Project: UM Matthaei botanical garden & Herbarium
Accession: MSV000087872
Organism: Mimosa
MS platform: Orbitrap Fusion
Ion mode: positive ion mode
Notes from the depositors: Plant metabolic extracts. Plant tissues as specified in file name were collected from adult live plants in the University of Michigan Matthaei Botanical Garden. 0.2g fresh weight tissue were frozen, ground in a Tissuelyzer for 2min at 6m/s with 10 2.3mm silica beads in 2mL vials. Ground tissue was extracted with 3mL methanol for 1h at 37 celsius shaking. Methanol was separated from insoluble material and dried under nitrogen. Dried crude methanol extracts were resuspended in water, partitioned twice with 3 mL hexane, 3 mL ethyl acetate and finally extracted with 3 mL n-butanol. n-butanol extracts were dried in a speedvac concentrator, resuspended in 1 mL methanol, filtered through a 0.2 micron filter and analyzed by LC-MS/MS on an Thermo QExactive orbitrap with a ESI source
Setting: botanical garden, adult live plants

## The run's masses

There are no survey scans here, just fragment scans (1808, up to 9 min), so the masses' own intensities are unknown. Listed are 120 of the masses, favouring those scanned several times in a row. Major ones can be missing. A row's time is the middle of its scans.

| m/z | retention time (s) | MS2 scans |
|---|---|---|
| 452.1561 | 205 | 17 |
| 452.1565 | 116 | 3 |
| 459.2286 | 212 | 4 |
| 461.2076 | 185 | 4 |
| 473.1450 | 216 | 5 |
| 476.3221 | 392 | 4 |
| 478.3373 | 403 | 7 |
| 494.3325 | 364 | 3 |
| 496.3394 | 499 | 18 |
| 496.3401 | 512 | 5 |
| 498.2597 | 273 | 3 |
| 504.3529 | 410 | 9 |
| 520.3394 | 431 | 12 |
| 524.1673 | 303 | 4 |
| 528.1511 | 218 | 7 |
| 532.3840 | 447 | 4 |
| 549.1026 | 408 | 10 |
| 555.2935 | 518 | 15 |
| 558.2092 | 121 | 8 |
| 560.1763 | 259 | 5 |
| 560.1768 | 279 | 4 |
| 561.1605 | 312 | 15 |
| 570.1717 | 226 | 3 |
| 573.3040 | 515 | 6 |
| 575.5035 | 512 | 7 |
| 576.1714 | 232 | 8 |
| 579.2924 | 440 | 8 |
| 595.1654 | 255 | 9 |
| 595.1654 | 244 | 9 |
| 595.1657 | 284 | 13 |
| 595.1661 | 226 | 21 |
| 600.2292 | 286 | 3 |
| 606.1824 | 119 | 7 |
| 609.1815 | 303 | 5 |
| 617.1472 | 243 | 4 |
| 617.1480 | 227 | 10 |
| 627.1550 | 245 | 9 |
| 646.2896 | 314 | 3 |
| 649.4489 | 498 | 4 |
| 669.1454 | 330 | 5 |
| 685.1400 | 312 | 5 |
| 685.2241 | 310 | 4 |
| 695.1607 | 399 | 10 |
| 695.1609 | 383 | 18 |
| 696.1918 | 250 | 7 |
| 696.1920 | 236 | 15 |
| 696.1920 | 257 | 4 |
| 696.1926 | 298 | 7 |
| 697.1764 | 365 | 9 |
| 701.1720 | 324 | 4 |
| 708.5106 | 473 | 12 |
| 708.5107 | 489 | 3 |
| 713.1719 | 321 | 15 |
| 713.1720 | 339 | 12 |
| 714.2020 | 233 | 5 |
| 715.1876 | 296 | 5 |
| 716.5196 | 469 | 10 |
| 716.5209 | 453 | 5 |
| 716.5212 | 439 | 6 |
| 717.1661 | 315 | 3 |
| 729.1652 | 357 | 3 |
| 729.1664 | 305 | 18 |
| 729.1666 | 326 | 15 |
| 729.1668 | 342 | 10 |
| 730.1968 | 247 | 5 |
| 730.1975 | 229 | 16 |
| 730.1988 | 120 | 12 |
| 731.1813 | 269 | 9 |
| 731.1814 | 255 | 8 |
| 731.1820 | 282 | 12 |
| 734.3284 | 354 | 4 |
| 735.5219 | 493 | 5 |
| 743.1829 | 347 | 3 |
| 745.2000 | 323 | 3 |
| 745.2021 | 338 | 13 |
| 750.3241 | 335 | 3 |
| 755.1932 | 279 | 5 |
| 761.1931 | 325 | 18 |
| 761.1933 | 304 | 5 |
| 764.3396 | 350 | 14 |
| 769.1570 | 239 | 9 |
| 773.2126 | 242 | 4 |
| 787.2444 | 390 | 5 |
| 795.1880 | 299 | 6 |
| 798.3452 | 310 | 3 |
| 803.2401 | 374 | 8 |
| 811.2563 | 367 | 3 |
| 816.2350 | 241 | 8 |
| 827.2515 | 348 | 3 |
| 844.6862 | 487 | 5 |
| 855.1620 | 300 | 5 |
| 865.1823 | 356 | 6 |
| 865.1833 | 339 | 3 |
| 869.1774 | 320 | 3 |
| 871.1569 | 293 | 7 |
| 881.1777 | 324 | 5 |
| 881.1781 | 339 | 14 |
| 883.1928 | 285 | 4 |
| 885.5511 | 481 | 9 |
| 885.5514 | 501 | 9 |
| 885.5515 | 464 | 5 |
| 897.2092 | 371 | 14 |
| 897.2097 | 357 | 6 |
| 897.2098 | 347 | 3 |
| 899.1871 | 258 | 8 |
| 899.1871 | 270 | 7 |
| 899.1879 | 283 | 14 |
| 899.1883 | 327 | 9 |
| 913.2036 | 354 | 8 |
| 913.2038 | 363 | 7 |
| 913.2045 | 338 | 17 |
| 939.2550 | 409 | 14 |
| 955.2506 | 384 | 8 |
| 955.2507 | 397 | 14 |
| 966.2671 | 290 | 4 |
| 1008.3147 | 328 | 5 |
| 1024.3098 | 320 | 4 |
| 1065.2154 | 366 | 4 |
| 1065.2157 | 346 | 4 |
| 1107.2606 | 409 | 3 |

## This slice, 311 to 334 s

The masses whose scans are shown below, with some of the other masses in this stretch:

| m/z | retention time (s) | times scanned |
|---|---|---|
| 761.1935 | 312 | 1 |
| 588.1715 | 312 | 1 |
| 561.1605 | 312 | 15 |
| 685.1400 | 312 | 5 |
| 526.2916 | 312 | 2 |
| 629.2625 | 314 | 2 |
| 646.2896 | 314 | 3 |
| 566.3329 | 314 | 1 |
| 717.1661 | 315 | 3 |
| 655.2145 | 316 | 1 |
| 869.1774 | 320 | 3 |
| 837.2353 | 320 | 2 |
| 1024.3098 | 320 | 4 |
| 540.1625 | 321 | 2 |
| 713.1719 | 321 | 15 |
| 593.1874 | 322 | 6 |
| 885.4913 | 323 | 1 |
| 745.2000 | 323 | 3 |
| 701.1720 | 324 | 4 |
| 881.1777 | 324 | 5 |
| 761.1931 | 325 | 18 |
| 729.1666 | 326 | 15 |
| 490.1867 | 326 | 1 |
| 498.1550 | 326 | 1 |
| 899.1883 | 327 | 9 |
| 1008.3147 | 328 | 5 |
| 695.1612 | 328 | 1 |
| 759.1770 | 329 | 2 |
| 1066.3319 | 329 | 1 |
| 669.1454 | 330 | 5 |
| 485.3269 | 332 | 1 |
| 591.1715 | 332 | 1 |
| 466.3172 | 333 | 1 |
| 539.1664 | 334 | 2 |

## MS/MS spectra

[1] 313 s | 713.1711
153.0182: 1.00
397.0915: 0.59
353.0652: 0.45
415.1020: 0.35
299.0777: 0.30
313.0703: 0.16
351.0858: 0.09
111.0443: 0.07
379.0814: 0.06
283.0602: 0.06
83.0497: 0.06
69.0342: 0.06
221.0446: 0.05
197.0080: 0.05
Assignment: Likely formula C34H32O17 ([M+H]+, ion C34H33O17+). Likely class: Flavonoids.
Peak assignments: 69.0342 C4H5O+ | 83.0497 C5H7O+ | 111.0443 C6H7O2+ | 197.0080 C8H5O6+ | 221.0446 C11H9O5+ | 283.0602 C16H11O5+ | 299.0777 C13H15O8+ | 379.0814 C21H15O7+ | 397.0915 C21H17O8+ | 415.1020 C21H19O9+

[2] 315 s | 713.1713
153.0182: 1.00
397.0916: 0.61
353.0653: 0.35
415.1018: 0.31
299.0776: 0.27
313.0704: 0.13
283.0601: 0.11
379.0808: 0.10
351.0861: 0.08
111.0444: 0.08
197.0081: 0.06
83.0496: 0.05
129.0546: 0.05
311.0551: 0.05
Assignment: Likely formula C34H32O17 ([M+H]+, ion C34H33O17+). Likely class: Flavonoids.
Peak assignments: 83.0496 C5H7O+ | 111.0444 C6H7O2+ | 129.0546 C6H9O3+ | 197.0081 C8H5O6+ | 283.0601 C16H11O5+ | 299.0776 C13H15O8+ | 311.0551 C17H11O6+ | 313.0704 C17H13O6+ | 351.0861 C20H15O6+ | 353.0653 C19H13O7+ | 397.0916 C21H17O8+

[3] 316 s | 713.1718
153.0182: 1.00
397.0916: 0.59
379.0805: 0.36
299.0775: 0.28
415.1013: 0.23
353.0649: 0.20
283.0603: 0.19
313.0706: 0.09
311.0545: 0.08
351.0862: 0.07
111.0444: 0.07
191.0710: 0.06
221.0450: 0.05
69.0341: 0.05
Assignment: Likely formula C34H32O17 ([M+H]+, ion C34H33O17+). Likely class: Flavonoids.
Peak assignments: 69.0341 C4H5O+ | 111.0444 C6H7O2+ | 191.0710 C11H11O3+ | 221.0450 C11H9O5+ | 283.0603 C16H11O5+ | 299.0775 C13H15O8+ | 313.0706 C17H13O6+ | 351.0862 C20H15O6+ | 397.0916 C21H17O8+

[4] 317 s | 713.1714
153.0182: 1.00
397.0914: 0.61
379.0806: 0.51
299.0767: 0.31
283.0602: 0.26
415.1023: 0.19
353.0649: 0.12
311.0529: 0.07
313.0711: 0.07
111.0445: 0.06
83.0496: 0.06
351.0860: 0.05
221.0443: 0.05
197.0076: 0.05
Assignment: Likely formula C34H32O17 ([M+H]+, ion C34H33O17+). Likely class: Flavonoids.
Peak assignments: 83.0496 C5H7O+ | 111.0445 C6H7O2+ | 221.0443 C11H9O5+ | 283.0602 C16H11O5+ | 299.0767 C13H15O8+ | 313.0711 C17H13O6+ | 351.0860 C20H15O6+ | 415.1023 C21H19O9+

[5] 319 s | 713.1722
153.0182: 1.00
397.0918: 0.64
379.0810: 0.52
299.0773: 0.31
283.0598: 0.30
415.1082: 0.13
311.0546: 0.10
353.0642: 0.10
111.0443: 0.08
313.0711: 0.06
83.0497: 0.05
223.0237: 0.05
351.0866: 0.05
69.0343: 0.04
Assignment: Likely formula C34H32O17 ([M+H]+, ion C34H33O17+). Likely class: Flavonoids.
Peak assignments: 69.0343 C4H5O+ | 83.0497 C5H7O+ | 111.0443 C6H7O2+ | 223.0237 C10H7O6+ | 299.0773 C13H15O8+ | 313.0711 C17H13O6+ | 351.0866 C20H15O6+ | 379.0810 C21H15O7+ | 397.0918 C21H17O8+ | 415.1082 C14H23O14+

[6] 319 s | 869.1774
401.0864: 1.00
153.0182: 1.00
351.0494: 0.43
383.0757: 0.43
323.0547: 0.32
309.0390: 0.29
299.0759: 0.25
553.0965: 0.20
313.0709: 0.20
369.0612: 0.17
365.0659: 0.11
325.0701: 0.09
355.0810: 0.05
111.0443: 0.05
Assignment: Ion formula probably C40H37O22+.
Peak assignments: 111.0443 C6H7O2+ | 299.0759 C13H15O8+ | 313.0709 C17H13O6+ | 355.0810 C19H15O7+ | 365.0659 C20H13O7+ | 369.0612 C19H13O8+ | 401.0864 C20H17O9+

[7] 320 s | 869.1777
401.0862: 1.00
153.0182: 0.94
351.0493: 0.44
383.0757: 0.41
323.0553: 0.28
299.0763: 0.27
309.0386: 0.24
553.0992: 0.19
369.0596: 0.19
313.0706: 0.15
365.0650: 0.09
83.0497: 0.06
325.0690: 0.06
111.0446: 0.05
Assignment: Ion formula probably C40H37O22+.

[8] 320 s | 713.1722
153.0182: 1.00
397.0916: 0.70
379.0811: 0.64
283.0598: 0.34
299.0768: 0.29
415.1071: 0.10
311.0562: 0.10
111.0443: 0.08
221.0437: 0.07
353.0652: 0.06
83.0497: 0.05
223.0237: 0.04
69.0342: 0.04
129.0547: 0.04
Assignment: Likely formula C34H32O17 ([M+H]+, ion C34H33O17+). Likely class: Flavonoids.
Peak assignments: 69.0342 C4H5O+ | 83.0497 C5H7O+ | 111.0443 C6H7O2+ | 129.0547 C6H9O3+ | 223.0237 C10H7O6+ | 299.0768 C13H15O8+ | 311.0562 C17H11O6+ | 379.0811 C21H15O7+ | 397.0916 C21H17O8+

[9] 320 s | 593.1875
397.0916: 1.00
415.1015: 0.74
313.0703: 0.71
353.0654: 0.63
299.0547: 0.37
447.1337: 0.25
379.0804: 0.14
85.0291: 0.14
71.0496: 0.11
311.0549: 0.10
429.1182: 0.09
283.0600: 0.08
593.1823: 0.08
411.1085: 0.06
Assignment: Ion formula C28H33O14+; adduct and structure open. This scan alone may not settle the call.

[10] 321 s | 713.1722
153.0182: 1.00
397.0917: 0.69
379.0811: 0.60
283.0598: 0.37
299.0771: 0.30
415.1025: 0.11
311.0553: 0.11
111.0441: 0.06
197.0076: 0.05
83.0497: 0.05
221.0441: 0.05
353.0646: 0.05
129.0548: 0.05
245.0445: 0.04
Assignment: Likely formula C34H32O17 ([M+H]+, ion C34H33O17+). Likely class: Flavonoids.
Peak assignments: 83.0497 C5H7O+ | 111.0441 C6H7O2+ | 129.0548 C6H9O3+ | 245.0445 C13H9O5+ | 299.0771 C13H15O8+ | 311.0553 C17H11O6+ | 379.0811 C21H15O7+ | 397.0917 C21H17O8+ | 415.1025 C21H19O9+

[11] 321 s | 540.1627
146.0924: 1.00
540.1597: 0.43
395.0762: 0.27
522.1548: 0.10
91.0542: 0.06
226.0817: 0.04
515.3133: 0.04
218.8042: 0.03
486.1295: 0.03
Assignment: Level 4: C24H22FN7O7 | [M+H]+.
Peak assignments: 91.0542 C7H7+ | 146.0924 C5H12N3O2+ | 522.1548 C24H21FN7O6+ | 540.1597 C24H23FN7O7+ precursor

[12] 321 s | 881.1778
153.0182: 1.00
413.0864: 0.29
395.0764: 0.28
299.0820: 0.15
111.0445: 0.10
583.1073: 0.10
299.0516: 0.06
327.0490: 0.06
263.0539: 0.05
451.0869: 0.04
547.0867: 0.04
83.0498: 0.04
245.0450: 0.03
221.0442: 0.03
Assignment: Ion formula C41H37O22+; adduct and structure open. Another ion of the same compound would help confirm this.
Peak assignments: 111.0445 C6H7O2+ | 395.0764 C21H15O8+ | 413.0864 C21H17O9+

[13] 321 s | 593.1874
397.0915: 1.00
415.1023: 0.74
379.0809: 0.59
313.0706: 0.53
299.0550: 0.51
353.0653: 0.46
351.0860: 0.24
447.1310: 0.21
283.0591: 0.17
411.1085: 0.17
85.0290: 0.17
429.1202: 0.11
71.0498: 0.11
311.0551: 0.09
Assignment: Likely formula C28H32O14 ([M+H]+, ion C28H33O14+).
Peak assignments: 71.0498 C4H7O+ | 85.0290 C4H5O2+ | 299.0550 C16H11O6+ | 311.0551 C17H11O6+ | 313.0706 C17H13O6+ | 351.0860 C20H15O6+ | 353.0653 C19H13O7+ | 397.0915 C21H17O8+ | 411.1085 C22H19O8+ | 415.1023 C21H19O9+ | 429.1202 C22H21O9+ | 447.1310 C22H23O10+

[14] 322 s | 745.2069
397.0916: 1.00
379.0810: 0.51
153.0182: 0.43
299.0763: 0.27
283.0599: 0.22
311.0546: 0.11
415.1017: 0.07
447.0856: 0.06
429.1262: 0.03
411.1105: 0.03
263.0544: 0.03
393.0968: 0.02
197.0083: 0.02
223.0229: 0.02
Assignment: Ion formula probably C37H38NaO15+. Another ion of the same compound would help confirm this.
Peak assignments: 299.0763 C13H15O8+ | 311.0546 C15H12NaO6+ | 415.1017 C19H20NaO9+ | 447.0856 C26H16NaO6+

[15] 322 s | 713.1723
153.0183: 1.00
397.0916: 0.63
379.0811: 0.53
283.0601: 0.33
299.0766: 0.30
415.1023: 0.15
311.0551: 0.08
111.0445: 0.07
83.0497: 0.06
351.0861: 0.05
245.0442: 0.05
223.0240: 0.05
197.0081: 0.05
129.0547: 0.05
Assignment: Likely formula C34H32O17 ([M+H]+, ion C34H33O17+). Likely class: Flavonoids.
Peak assignments: 83.0497 C5H7O+ | 111.0445 C6H7O2+ | 129.0547 C6H9O3+ | 197.0081 C8H5O6+ | 223.0240 C10H7O6+ | 283.0601 C16H11O5+ | 299.0766 C13H15O8+ | 311.0551 C17H11O6+ | 351.0861 C20H15O6+ | 379.0811 C21H15O7+ | 397.0916 C21H17O8+ | 415.1023 C21H19O9+

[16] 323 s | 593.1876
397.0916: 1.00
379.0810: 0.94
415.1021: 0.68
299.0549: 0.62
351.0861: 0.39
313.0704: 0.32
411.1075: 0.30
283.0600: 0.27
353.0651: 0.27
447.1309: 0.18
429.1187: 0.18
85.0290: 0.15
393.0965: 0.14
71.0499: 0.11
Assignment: Likely formula C28H32O14 ([M+H]+, ion C28H33O14+).
Peak assignments: 71.0499 C4H7O+ | 85.0290 C4H5O2+ | 283.0600 C16H11O5+ | 299.0549 C16H11O6+ | 351.0861 C20H15O6+ | 397.0916 C21H17O8+ | 411.1075 C22H19O8+ | 415.1021 C21H19O9+ | 429.1187 C22H21O9+ | 447.1309 C22H23O10+

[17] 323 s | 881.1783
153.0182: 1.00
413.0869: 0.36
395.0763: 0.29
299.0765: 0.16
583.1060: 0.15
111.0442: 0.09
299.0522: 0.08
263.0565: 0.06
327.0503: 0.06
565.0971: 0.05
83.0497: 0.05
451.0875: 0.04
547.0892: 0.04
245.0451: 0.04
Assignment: Ion formula probably C39H38NaO22+. Another ion of the same compound would help confirm this.
Peak assignments: 83.0497 C5H7O+ | 111.0442 C6H7O2+ | 263.0565 C13H11O6+ | 299.0765 C13H15O8+ | 327.0503 C17H11O7+ | 565.0971 C26H22NaO13+ | 583.1060 C26H24NaO14+

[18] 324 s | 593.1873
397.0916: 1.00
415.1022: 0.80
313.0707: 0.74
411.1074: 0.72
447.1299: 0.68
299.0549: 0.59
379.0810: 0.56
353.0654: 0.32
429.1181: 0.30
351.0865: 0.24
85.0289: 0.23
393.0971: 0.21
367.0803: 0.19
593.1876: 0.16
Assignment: Likely formula C28H32O14 ([M+H]+, ion C28H33O14+).
Peak assignments: 85.0289 C4H5O2+ | 299.0549 C16H11O6+ | 313.0707 C17H13O6+ | 351.0865 C20H15O6+ | 353.0654 C19H13O7+ | 397.0916 C21H17O8+ | 411.1074 C22H19O8+ | 415.1022 C21H19O9+ | 429.1181 C22H21O9+ | 447.1299 C22H23O10+ | 593.1876 C28H33O14+ precursor

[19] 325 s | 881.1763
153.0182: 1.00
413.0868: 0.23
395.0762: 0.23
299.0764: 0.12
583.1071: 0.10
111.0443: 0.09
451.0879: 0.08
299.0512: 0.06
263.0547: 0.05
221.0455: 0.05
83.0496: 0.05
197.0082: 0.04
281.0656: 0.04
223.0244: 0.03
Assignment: Ion formula probably C41H37O22+. Another ion of the same compound would help confirm this.
Peak assignments: 83.0496 C5H7O+ | 111.0443 C6H7O2+ | 197.0082 C8H5O6+ | 221.0455 C11H9O5+ | 299.0764 C13H15O8+ | 395.0762 C21H15O8+ | 413.0868 C21H17O9+ | 451.0879 C20H19O12+

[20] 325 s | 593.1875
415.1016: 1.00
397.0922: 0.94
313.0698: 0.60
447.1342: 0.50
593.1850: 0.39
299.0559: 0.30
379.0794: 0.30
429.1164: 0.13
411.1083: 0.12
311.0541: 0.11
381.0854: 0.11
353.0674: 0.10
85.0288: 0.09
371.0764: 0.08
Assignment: Ion formula C28H33O14+; adduct and structure open. This scan alone may not settle the call.

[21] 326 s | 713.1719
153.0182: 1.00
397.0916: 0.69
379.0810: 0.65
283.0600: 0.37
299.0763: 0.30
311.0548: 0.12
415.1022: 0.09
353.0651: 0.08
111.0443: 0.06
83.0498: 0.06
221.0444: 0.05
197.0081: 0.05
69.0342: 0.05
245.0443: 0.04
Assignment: Likely formula C34H32O17 ([M+H]+, ion C34H33O17+). Likely class: Flavonoids.
Peak assignments: 69.0342 C4H5O+ | 83.0498 C5H7O+ | 111.0443 C6H7O2+ | 197.0081 C8H5O6+ | 221.0444 C11H9O5+ | 245.0443 C13H9O5+ | 283.0600 C16H11O5+ | 299.0763 C13H15O8+ | 311.0548 C17H11O6+ | 379.0810 C21H15O7+ | 397.0916 C21H17O8+ | 415.1022 C21H19O9+

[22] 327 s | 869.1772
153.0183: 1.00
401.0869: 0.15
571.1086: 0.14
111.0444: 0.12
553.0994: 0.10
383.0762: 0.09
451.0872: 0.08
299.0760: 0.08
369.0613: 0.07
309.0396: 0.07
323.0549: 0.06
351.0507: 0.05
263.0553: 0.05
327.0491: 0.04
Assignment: Ion formula probably C40H37O22+.
Peak assignments: 111.0444 C6H7O2+ | 263.0553 C13H11O6+ | 299.0760 C13H15O8+ | 309.0396 C17H9O6+ | 323.0549 C18H11O6+ | 351.0507 C19H11O7+ | 369.0613 C19H13O8+ | 383.0762 C20H15O8+ | 401.0869 C20H17O9+ | 451.0872 C20H19O12+ | 553.0994 C27H21O13+ | 571.1086 C27H23O14+

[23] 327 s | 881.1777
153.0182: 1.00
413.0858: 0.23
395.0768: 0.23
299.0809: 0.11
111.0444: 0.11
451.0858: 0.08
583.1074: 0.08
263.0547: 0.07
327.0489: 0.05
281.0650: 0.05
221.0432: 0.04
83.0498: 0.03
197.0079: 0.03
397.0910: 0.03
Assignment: Ion formula probably C41H37O22+. Another ion of the same compound would help confirm this.
Peak assignments: 111.0444 C6H7O2+ | 395.0768 C21H15O8+

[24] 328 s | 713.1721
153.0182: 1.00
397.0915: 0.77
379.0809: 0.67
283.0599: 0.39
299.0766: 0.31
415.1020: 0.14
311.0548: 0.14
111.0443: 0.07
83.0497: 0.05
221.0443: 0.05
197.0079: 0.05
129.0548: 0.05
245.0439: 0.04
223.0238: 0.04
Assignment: Likely formula C34H32O17 ([M+H]+, ion C34H33O17+). Likely class: Flavonoids.
Peak assignments: 83.0497 C5H7O+ | 111.0443 C6H7O2+ | 129.0548 C6H9O3+ | 197.0079 C8H5O6+ | 221.0443 C11H9O5+ | 283.0599 C16H11O5+ | 299.0766 C13H15O8+ | 311.0548 C17H11O6+ | 379.0809 C21H15O7+ | 397.0915 C21H17O8+

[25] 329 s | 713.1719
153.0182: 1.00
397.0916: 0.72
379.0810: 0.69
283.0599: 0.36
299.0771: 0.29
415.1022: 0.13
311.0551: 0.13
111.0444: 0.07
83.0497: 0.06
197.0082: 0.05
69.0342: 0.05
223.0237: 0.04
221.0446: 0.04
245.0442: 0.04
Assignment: Likely formula C34H32O17 ([M+H]+, ion C34H33O17+). Likely class: Flavonoids.
Peak assignments: 69.0342 C4H5O+ | 83.0497 C5H7O+ | 111.0444 C6H7O2+ | 197.0082 C8H5O6+ | 221.0446 C11H9O5+ | 223.0237 C10H7O6+ | 283.0599 C16H11O5+ | 299.0771 C13H15O8+ | 311.0551 C17H11O6+ | 379.0810 C21H15O7+ | 397.0916 C21H17O8+ | 415.1022 C21H19O9+

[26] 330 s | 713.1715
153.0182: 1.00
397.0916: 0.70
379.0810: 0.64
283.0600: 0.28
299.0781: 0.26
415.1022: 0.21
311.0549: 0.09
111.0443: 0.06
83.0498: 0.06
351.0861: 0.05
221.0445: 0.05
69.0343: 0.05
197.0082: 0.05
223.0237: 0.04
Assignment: Likely formula C34H32O17 ([M+H]+, ion C34H33O17+). Likely class: Flavonoids.
Peak assignments: 69.0343 C4H5O+ | 83.0498 C5H7O+ | 111.0443 C6H7O2+ | 197.0082 C8H5O6+ | 221.0445 C11H9O5+ | 223.0237 C10H7O6+ | 283.0600 C16H11O5+ | 299.0781 C13H15O8+ | 311.0549 C17H11O6+ | 351.0861 C20H15O6+ | 379.0810 C21H15O7+ | 397.0916 C21H17O8+ | 415.1022 C21H19O9+

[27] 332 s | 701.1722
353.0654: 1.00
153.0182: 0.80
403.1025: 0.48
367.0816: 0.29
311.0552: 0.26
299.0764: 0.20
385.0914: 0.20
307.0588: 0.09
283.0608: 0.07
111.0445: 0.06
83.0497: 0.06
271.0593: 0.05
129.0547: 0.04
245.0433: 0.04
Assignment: Low-mass fragments fit 111.0445 C6H7O2+, 83.0497 C5H7O+.

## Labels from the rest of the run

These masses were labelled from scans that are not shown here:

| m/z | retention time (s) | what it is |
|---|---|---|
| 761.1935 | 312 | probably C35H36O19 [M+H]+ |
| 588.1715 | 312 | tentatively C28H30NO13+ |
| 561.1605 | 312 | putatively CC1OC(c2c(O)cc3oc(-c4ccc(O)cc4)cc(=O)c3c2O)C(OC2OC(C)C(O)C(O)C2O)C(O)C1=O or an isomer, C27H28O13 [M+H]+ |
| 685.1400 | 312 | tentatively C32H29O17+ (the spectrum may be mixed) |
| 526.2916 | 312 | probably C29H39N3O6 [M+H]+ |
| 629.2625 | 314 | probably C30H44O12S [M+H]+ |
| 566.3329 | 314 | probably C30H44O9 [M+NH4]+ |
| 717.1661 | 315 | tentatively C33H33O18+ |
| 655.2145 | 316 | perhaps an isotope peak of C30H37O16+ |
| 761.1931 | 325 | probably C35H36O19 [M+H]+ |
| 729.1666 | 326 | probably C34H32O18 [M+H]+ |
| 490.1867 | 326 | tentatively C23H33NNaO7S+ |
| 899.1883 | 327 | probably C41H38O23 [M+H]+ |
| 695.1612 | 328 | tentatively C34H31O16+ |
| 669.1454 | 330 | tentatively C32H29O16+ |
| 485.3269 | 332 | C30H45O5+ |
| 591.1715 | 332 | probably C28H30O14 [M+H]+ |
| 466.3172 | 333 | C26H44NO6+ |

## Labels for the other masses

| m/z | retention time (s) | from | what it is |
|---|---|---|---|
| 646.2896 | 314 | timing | probably [M+NH4]+ of the molecule that gives 629.2625 (C30H44O12S) |
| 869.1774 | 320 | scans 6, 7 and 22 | tentatively C40H37O22+ |
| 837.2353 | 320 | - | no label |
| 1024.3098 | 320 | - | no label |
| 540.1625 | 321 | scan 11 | probably C24H22FN7O7 [M+H]+ |
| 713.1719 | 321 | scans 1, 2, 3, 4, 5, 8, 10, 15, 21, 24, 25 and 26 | probably C34H32O17 [M+H]+ |
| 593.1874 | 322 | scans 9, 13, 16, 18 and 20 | probably C28H32O14 [M+H]+ |
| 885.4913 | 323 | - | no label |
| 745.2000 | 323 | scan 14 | tentatively C37H38NaO15+ |
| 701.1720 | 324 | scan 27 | no label |
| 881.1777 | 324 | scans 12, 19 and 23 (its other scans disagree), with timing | probably [M+H-H2O]+ of the molecule that gives 899.1883 (C41H38O23) |
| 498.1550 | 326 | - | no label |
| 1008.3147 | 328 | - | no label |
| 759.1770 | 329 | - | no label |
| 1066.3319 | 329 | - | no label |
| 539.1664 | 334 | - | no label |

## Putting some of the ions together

- At 314 s, 2 masses probably come from one molecule, C30H44O12S: 629.2625 [M+H]+ and 646.2896 [M+NH4]+.
- At 327 s, 2 masses probably come from one molecule, C41H38O23: 899.1883 [M+H]+ and 881.1777 [M+H-H2O]+.